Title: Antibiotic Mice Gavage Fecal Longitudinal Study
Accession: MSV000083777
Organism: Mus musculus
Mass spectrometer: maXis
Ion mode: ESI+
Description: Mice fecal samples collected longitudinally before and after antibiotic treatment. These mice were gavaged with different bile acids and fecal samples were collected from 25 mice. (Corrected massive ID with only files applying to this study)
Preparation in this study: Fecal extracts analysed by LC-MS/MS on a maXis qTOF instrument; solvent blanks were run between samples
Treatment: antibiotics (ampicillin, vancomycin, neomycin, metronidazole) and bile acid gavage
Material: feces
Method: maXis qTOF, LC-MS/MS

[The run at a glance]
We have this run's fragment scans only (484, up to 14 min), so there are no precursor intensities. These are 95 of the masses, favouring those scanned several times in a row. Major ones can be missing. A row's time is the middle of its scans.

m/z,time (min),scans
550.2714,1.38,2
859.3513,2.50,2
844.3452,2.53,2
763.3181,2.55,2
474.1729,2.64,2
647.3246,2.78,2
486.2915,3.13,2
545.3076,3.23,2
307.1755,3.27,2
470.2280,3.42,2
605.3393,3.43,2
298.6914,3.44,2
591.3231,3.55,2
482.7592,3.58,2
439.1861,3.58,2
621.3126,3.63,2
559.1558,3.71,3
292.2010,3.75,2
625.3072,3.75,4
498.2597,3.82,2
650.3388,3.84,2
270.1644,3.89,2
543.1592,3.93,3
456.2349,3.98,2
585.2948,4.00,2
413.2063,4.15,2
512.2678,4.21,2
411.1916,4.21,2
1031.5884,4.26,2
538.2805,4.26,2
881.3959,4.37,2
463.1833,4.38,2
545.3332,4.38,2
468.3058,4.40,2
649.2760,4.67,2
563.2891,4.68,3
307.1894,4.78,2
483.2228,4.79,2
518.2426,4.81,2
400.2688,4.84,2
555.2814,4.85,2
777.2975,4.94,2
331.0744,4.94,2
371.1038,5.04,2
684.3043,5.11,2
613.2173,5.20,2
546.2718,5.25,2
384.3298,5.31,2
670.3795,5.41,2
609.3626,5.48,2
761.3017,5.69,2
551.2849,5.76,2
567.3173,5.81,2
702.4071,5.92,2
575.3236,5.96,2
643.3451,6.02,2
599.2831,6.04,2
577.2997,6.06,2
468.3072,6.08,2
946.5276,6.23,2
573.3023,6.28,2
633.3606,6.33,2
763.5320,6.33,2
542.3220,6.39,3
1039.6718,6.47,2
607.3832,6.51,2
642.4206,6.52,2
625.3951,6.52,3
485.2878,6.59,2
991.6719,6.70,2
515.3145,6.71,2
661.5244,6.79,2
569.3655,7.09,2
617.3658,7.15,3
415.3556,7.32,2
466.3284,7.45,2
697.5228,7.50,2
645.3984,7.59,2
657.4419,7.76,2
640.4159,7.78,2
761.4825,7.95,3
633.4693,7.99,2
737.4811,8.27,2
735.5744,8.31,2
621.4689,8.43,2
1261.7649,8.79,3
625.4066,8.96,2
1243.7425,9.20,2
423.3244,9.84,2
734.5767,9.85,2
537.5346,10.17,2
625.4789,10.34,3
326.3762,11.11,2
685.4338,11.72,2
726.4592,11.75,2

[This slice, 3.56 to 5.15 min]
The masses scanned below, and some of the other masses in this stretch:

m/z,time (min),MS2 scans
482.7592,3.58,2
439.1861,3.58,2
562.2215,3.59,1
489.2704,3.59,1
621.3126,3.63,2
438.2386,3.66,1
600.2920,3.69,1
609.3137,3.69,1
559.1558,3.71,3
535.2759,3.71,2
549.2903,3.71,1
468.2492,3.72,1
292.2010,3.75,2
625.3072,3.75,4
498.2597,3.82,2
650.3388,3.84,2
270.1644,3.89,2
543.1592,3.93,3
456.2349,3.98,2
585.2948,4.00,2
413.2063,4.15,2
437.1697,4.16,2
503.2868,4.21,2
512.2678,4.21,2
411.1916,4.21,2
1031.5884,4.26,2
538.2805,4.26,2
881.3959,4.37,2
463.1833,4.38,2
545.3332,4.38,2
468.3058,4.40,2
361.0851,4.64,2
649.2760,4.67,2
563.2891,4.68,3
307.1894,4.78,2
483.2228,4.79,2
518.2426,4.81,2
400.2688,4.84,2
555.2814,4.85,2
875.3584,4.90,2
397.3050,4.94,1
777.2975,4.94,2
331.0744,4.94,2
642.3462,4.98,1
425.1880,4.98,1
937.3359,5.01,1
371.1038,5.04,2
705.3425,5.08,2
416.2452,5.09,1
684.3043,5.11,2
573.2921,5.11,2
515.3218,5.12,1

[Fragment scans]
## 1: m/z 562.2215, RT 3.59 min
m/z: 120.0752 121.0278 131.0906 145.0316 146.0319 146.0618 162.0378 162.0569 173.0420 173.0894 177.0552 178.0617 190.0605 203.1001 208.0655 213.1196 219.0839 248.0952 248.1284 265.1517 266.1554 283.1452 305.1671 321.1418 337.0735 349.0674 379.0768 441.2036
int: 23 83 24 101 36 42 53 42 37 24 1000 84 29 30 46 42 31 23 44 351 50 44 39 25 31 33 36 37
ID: Likely formula C27H35N3O8S ([M+H]+, ion C27H36N3O8S+). (p = 0.80). Class: Cinnamic acids and derivatives.
Peak formulas, by exact mass: 283.1452: C17H19N2O2+ | 248.1284: C14H18NO3+ | 178.0617: C8H8N3O2+ | 177.0552: C10H9O3+ | 162.0378: C9H8NS+ | 145.0316: C6H9O2S+ | 121.0278: C7H5O2+
Ranked candidates for C27H35N3O8S [M+H]+: COc1cc(C=CC(=O)NCCCCNC(=O)CC(SCC(N)C(=O)O)c2ccc(O)c(OC)c2)ccc1O (in silico) (0.17) | something else (0.83)

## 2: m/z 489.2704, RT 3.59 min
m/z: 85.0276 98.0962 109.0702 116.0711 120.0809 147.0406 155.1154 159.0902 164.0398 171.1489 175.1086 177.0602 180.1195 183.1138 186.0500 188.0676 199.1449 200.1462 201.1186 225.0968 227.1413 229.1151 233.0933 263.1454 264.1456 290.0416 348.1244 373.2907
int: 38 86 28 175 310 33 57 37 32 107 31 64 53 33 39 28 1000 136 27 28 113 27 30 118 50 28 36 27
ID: Best ion formula, uncertain: C25H37N4O6+. (p = 0.54).
Peak formulas, by exact mass: 227.1413: C14H17N3+• | 199.1449: C10H19N2O2+ | 171.1489: C9H19N2O+ | 120.0809: C8H10N+ | 116.0711: C5H10NO2+ | 98.0962: C6H12N+

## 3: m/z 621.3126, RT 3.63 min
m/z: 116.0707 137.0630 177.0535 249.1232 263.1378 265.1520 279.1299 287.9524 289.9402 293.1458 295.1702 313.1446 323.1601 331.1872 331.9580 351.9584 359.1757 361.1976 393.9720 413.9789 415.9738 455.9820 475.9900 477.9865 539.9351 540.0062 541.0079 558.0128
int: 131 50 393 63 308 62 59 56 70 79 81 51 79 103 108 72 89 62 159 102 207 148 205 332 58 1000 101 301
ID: Best ion formula, uncertain: C30H45N4O10+. This ion alone may not settle the call. Some main peaks are unassigned, so the spectrum may be mixed.

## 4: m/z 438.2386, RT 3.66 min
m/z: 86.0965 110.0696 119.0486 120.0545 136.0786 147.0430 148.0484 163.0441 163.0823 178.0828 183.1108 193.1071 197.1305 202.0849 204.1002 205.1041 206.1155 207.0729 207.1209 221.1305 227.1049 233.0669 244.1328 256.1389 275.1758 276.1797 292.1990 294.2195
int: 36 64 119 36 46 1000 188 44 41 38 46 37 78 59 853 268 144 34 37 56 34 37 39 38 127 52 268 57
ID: Composition C25H32N3O4+; not identified further. A better scan would help confirm this.

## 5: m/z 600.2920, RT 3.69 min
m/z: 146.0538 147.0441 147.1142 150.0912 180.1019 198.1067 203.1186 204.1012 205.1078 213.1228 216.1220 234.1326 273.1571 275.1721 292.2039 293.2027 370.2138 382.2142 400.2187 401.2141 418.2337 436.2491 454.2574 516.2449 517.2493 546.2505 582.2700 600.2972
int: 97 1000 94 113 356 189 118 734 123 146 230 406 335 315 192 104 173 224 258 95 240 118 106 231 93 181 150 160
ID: Likely formula C31H41N3O9 ([M+H]+, ion C31H42N3O9+). A better scan would help confirm this. (p = 0.78).
Peak formulas, by exact mass: 600.2972: C31H42N3O9+ (precursor) | 516.2449: C27H36N2O8+• | 454.2574: C27H36NO5+ | 436.2491: C27H34NO4+ | 418.2337: C22H32N3O5+ | 400.2187: C19H32N2O7+• | 382.2142: C24H30O4+• | 292.2039: C18H28O3+• | 234.1326: C10H20NO5+ | 216.1220: C10H18NO4+ | 213.1228: C10H17N2O3+ | 205.1078: C9H17O5+ | 204.1012: C12H14NO2+ | 203.1186: C12H15N2O+ | 180.1019: C10H14NO2+ | 150.0912: C9H12NO+ | 147.0441: C9H7O2+
Ranked candidates for C31H41N3O9 [M+H]+: O=C(C=Cc1ccc(O)cc1)NCCCN(CCCCNCC(=O)C(O)C(O)C(O)CO)C(=O)C=Cc1ccc(O)cc1 (in silico) (0.11) | something else (0.89)

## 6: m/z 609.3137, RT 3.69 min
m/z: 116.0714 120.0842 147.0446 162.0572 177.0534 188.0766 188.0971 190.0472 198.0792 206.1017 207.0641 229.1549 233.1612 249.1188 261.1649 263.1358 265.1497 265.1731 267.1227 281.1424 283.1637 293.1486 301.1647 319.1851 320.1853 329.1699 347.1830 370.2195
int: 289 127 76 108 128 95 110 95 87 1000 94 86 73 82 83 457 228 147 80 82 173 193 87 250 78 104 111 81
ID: Likely formula C29H44N4O10 ([M+H]+, ion C29H45N4O10+). A better scan would help confirm this. (p = 0.77).
Peak formulas, by exact mass: 347.1830: C18H25N3O4+• | 329.1699: C15H25N2O6+ | 320.1853: C18H26NO4+ | 319.1851: C14H27N2O6+ | 293.1486: C15H21N2O4+ | 283.1637: C14H23N2O4+ | 265.1497: C9H21N4O5+ | 249.1188: C8H17N4O5+ | 233.1612: C9H21N4O3+ | 229.1549: C11H21N2O3+ | 207.0641: C11H11O4+ | 206.1017: C8H16NO5+ | 177.0534: C8H7N3O2+• | 147.0446: C9H7O2+ | 116.0714: C5H10NO2+

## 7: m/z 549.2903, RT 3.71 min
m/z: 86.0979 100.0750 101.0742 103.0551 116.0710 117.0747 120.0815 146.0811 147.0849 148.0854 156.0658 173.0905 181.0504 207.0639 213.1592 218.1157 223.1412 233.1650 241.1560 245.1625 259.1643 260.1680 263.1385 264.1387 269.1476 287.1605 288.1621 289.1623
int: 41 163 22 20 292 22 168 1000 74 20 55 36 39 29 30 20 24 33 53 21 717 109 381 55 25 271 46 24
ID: Best ion formula, uncertain: C27H41N4O8+. (p = 0.63).
Peak formulas, by exact mass: 287.1605: C13H23N2O5+ | 264.1387: C18H18NO+ | 263.1385: C14H19N2O3+ | 259.1643: C12H23N2O4+ | 156.0658: C7H10NO3+ | 146.0811: C6H12NO3+ | 120.0815: C8H10N+ | 116.0710: C5H10NO2+ | 100.0750: C5H10NO+

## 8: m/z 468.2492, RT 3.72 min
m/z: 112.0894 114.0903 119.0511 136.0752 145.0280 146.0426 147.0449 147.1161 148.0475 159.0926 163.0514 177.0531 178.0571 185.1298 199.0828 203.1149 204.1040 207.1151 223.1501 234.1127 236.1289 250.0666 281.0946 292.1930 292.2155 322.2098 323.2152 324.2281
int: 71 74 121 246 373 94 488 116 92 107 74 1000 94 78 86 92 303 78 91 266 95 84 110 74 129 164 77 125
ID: [M+H]+ of C26H33N3O5; a weak lead is COc1cc(C=CC(=O)NCCCCNCCCNC(=O)C=Cc2ccc(O)cc2)ccc1O or something close to it. (p = 0.50).
Peak formulas, by exact mass: 292.2155: C17H28N2O2+• | 236.1289: C13H18NO3+ | 234.1127: C13H16NO3+ | 177.0531: C8H7N3O2+• | 147.1161: C11H15+ | 147.0449: C9H7O2+ | 145.0280: C9H5O2+ | 136.0752: C8H10NO+ | 114.0903: C6H12NO+
Ranked candidates for C26H33N3O5 [M+H]+: COc1cc(C=CC(=O)NCCCCNCCCNC(=O)C=Cc2ccc(O)cc2)ccc1O (0.15) | COc1cc(C=CC(=O)NCCCNCCCCNC(=O)C=Cc2ccc(O)cc2)ccc1O (0.06) | COc1cc(C=CC(=O)N(CCCN)CCCCNC(=O)C=Cc2ccc(O)cc2)ccc1O (0.04) | COc1cc(C=CC(=O)NCCCN(CCCCN)C(=O)C=Cc2ccc(O)cc2)ccc1O (0.04) | something else (0.71)

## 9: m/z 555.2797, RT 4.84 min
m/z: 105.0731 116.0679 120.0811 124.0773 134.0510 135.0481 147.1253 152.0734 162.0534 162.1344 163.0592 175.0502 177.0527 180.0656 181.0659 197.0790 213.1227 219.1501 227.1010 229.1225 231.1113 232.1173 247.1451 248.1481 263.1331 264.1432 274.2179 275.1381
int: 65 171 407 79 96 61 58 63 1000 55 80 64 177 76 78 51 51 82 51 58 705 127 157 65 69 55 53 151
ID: Likely formula C29H38N4O7 ([M+H]+, ion C29H39N4O7+). (p = 0.81).
Peak formulas, by exact mass: 275.1381: C15H19N2O3+ | 264.1432: C11H22NO6+ | 229.1225: C15H17O2+ | 213.1227: C10H17N2O3+ | 180.0656: C9H10NO3+ | 177.0527: C8H7N3O2+• | 175.0502: C9H7N2O2+ | 162.0534: C7H6N4O+• | 120.0811: C8H10N+
Ranked candidates for C29H38N4O7 [M+H]+: CC(C)CC(N)C(=O)NC(C(=O)NC(Cc1ccccc1)C(=O)N1CCCC1C(=O)O)C(O)c1ccc(O)cc1 (in silico) (0.14) | CC(C)CC(NC(=O)C(N)C(O)c1ccc(O)cc1)C(=O)NC(Cc1ccccc1)C(=O)N1CCCC1C(=O)O (in silico) (0.03) | something else (0.83)

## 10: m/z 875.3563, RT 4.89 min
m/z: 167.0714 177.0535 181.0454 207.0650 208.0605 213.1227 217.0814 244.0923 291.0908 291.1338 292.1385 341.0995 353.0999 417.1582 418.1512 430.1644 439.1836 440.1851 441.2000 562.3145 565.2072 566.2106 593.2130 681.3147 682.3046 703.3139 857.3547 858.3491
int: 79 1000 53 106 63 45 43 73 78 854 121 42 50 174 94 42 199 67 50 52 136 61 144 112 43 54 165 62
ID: Best ion formula, uncertain: C46H55N2O15+. (p = 0.53).
Peak formulas, by exact mass: 682.3046: C33H48NO14+ | 681.3147: C40H45N2O8+ | 593.2130: C31H33N2O10+ | 565.2072: C31H33O10+ | 562.3145: C34H44NO6+ | 441.2000: C24H29N2O6+ | 439.1836: C21H29NO9+• | 430.1644: C26H24NO5+ | 353.0999: C20H17O6+ | 291.1338: C15H19N2O4+ | 217.0814: C8H13N2O5+ | 213.1227: C10H17N2O3+ | 208.0605: C10H10NO4+ | 207.0650: C11H11O4+ | 181.0454: C4H9N2O6+ | 177.0535: C10H9O3+

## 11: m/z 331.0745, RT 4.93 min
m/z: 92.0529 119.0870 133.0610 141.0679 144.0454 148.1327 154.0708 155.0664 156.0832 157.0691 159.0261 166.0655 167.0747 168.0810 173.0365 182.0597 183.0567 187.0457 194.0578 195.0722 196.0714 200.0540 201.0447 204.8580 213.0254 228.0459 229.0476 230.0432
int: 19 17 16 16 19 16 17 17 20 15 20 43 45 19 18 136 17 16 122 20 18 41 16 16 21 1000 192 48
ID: Best ion formula, uncertain: C16H15N2O4S+. (p = 0.64).
Peak formulas, by exact mass: 228.0459: C10H12O4S+• | 194.0578: C10H10O4+• | 182.0597: C12H8NO+ | 166.0655: C12H8N+

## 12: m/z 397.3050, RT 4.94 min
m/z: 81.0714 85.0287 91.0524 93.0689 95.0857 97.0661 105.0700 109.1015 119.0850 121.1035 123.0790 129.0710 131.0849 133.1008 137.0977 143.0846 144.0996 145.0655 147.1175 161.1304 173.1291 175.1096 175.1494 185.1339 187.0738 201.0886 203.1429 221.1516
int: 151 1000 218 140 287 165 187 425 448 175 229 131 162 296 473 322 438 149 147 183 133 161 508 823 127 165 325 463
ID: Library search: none. Formula: undetermined. By mass alone: 147.1175 C11H15+, 143.0846 C11H11+, 133.1008 C10H13+, 131.0849 C10H11+, 119.0850 C9H11+, 109.1015 C8H13+, 105.0700 C8H9+, 95.0857 C7H11+, 85.0287 C4H5O2+.

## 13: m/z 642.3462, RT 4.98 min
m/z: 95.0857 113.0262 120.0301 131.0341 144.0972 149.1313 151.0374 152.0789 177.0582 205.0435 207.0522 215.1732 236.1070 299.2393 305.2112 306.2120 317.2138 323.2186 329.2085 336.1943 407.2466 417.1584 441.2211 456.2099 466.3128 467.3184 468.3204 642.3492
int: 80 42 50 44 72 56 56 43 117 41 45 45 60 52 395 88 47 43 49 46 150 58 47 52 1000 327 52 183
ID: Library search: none. Formula: undetermined. Neutral losses: C6H8O6 to 466.3128. By mass alone: 95.0857 C7H11+.

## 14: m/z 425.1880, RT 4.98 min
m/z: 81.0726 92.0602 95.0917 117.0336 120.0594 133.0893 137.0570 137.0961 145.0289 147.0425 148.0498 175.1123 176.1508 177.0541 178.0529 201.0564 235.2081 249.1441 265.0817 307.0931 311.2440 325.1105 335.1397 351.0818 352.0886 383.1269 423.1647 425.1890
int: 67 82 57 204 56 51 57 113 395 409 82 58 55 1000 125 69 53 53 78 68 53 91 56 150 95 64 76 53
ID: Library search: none. Formula: undetermined. By mass alone: 137.0961 C9H13O+.

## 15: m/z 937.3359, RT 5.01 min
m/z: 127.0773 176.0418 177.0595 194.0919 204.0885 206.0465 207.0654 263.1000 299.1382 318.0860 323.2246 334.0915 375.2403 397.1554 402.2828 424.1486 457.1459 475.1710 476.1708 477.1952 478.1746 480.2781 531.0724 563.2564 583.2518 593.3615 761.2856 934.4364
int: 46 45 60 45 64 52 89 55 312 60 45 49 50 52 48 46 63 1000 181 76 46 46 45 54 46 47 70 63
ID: [M+H]+ of C45H52N4O18; a weak lead is Bilirubin diglucuronide, C=CC1=C(C)C(=Cc2[nH]c(Cc3[nH]c(C=C4NC(=O)C(C)=C4C=C)c(C)c3CCC(=O)OC3OC(C(=O)O)C(O)C(O)C3O)c(CCC(=O)OC3OC(C(=O)O)C(O)C(O)C3O)c2C)NC1=O or something close to it. (p = 0.50). Class: Tetrapyrroles and derivatives.
Peak formulas, by exact mass: 761.2856: C35H45N4O15+ | 531.0724: C19H19N2O16+ | 424.1486: C22H22N3O6+ | 334.0915: C16H16NO7+ | 318.0860: C18H12N3O3+ | 299.1382: C17H19N2O3+ | 194.0919: C9H12N3O2+
Ranked candidates for C45H52N4O18 [M+H]+: Bilirubin diglucuronide, C=CC1=C(C)C(=Cc2[nH]c(Cc3[nH]c(C=C4NC(=O)C(C)=C4C=C)c(C)c3CCC(=O)OC3OC(C(=O)O)C(O)C(O)C3O)c(CCC(=O)OC3OC(C(=O)O)C(O)C(O)C3O)c2C)NC1=O (0.39) | something else (0.61)

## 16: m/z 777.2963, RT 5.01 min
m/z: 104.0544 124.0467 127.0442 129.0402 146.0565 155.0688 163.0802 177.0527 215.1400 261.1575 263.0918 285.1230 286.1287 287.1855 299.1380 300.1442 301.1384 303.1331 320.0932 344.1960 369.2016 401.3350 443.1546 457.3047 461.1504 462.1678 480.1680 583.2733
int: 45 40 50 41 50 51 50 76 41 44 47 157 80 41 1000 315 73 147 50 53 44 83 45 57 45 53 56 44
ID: Likely formula C39H44N4O13 ([M+H]+, ion C39H45N4O13+). (p = 0.72). Class: Tetrapyrroles and derivatives. A better scan would help confirm this.
Peak formulas, by exact mass: 369.2016: C18H29N2O6+ | 344.1960: C19H26N3O3+ | 320.0932: C7H18N3O11+ | 303.1331: C16H19N2O4+ | 301.1384: C13H21N2O6+ | 299.1380: C17H19N2O3+ | 286.1287: C13H20NO6+ | 285.1230: C16H17N2O3+ | 146.0565: C4H8N3O3+

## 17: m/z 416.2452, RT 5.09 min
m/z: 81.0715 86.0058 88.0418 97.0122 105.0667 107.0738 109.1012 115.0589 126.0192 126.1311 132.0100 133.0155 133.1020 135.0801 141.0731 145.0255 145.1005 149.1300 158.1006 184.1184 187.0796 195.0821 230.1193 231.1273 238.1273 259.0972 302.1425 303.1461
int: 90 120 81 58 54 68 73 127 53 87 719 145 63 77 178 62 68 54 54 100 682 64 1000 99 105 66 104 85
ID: Best ion formula, uncertain: C21H38NO5S+. A better scan would help confirm this.

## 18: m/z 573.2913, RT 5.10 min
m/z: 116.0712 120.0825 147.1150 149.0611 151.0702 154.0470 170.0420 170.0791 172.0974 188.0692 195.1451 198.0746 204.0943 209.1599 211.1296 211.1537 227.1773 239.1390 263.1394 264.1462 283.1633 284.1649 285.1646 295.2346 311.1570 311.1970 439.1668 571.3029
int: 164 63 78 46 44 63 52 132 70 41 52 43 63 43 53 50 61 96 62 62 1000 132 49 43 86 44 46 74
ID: Best ion formula, uncertain: C29H41N4O8+. A better scan would help confirm this. (p = 0.77).
Peak formulas, by exact mass: 311.1970: C16H27N2O4+ | 295.2346: C12H31N4O4+ | 263.1394: C14H19N2O3+ | 239.1390: C12H19N2O3+ | 211.1296: C7H19N2O5+ | 209.1599: C7H21N4O3+ | 195.1451: C6H19N4O3+ | 172.0974: C8H14NO3+ | 170.0791: C6H10N4O2+• | 151.0702: C4H11N2O4+ | 116.0712: C5H10NO2+

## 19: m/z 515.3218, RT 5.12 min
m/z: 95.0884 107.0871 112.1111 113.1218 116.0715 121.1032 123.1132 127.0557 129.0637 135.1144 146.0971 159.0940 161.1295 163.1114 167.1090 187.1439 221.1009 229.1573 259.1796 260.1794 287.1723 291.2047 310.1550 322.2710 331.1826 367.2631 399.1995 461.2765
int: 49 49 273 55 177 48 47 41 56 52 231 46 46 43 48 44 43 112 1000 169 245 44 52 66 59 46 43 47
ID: Best ion formula, uncertain: C28H43N4O5+. (p = 0.85). Class: Carboxylic acids and derivatives.
Peak formulas, by exact mass: 461.2765: C24H37N4O5+ | 367.2631: C25H35O2+ | 322.2710: C15H36N3O4+ | 310.1550: C18H20N3O2+ | 259.1796: C16H23N2O+ | 187.1439: C9H19N2O2+ | 163.1114: C11H15O+ | 146.0971: C10H12N+ | 112.1111: C7H14N+

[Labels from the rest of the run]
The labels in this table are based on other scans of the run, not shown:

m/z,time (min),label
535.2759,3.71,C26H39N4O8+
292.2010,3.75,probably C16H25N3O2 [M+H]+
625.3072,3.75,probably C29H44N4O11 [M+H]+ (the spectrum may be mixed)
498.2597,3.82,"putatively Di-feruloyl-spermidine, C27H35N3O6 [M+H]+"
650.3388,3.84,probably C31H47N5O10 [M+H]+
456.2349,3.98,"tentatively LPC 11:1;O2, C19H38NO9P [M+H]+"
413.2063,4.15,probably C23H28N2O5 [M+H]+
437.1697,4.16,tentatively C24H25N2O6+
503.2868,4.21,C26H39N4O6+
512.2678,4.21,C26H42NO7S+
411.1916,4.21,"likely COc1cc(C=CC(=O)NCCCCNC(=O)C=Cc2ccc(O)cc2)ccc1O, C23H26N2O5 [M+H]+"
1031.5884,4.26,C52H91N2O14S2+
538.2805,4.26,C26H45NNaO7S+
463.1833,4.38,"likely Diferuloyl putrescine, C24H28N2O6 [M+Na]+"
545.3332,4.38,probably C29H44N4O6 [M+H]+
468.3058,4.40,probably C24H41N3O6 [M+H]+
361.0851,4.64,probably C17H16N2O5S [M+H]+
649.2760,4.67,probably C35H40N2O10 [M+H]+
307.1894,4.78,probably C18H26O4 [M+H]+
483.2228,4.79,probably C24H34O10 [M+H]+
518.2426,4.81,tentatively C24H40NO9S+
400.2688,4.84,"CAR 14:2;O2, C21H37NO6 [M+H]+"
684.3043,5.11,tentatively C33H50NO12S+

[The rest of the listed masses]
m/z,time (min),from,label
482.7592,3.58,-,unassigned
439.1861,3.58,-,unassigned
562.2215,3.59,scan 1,probably C27H35N3O8S [M+H]+
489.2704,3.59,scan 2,tentatively C25H37N4O6+
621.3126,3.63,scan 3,tentatively C30H45N4O10+ (the spectrum may be mixed)
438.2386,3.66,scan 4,probably C25H32N3O4+
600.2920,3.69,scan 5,probably C31H41N3O9 [M+H]+
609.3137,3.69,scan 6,probably C29H44N4O10 [M+H]+
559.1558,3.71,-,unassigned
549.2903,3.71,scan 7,tentatively C27H41N4O8+
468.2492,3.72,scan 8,"tentatively COc1cc(C=CC(=O)NCCCCNCCCNC(=O)C=Cc2ccc(O)cc2)ccc1O or an isomer, C26H33N3O5 [M+H]+"
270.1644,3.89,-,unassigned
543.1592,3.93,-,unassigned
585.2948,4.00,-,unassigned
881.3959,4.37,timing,probably [2M+H]+ of the molecule that gives 463.1833 (likely Diferuloyl putrescine)
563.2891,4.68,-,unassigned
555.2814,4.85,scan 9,probably C29H38N4O7 [M+H]+
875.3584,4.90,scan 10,tentatively C46H55N2O15+
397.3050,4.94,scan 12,unassigned
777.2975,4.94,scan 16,probably C39H44N4O13 [M+H]+
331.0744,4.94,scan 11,tentatively C16H15N2O4S+
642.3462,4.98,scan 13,unassigned
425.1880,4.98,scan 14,unassigned
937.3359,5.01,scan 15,"tentatively Bilirubin diglucuronide or an isomer, C45H52N4O18 [M+H]+"
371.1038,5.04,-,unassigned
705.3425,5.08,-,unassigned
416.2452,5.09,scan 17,tentatively C21H38NO5S+
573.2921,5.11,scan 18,tentatively C29H41N4O8+
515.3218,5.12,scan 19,tentatively C28H43N4O5+

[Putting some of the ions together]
- At 4.38 min, 2 masses probably come from one molecule, likely Diferuloyl putrescine (C24H28N2O6): 463.1833 [M+Na]+ and 881.3959 [2M+H]+.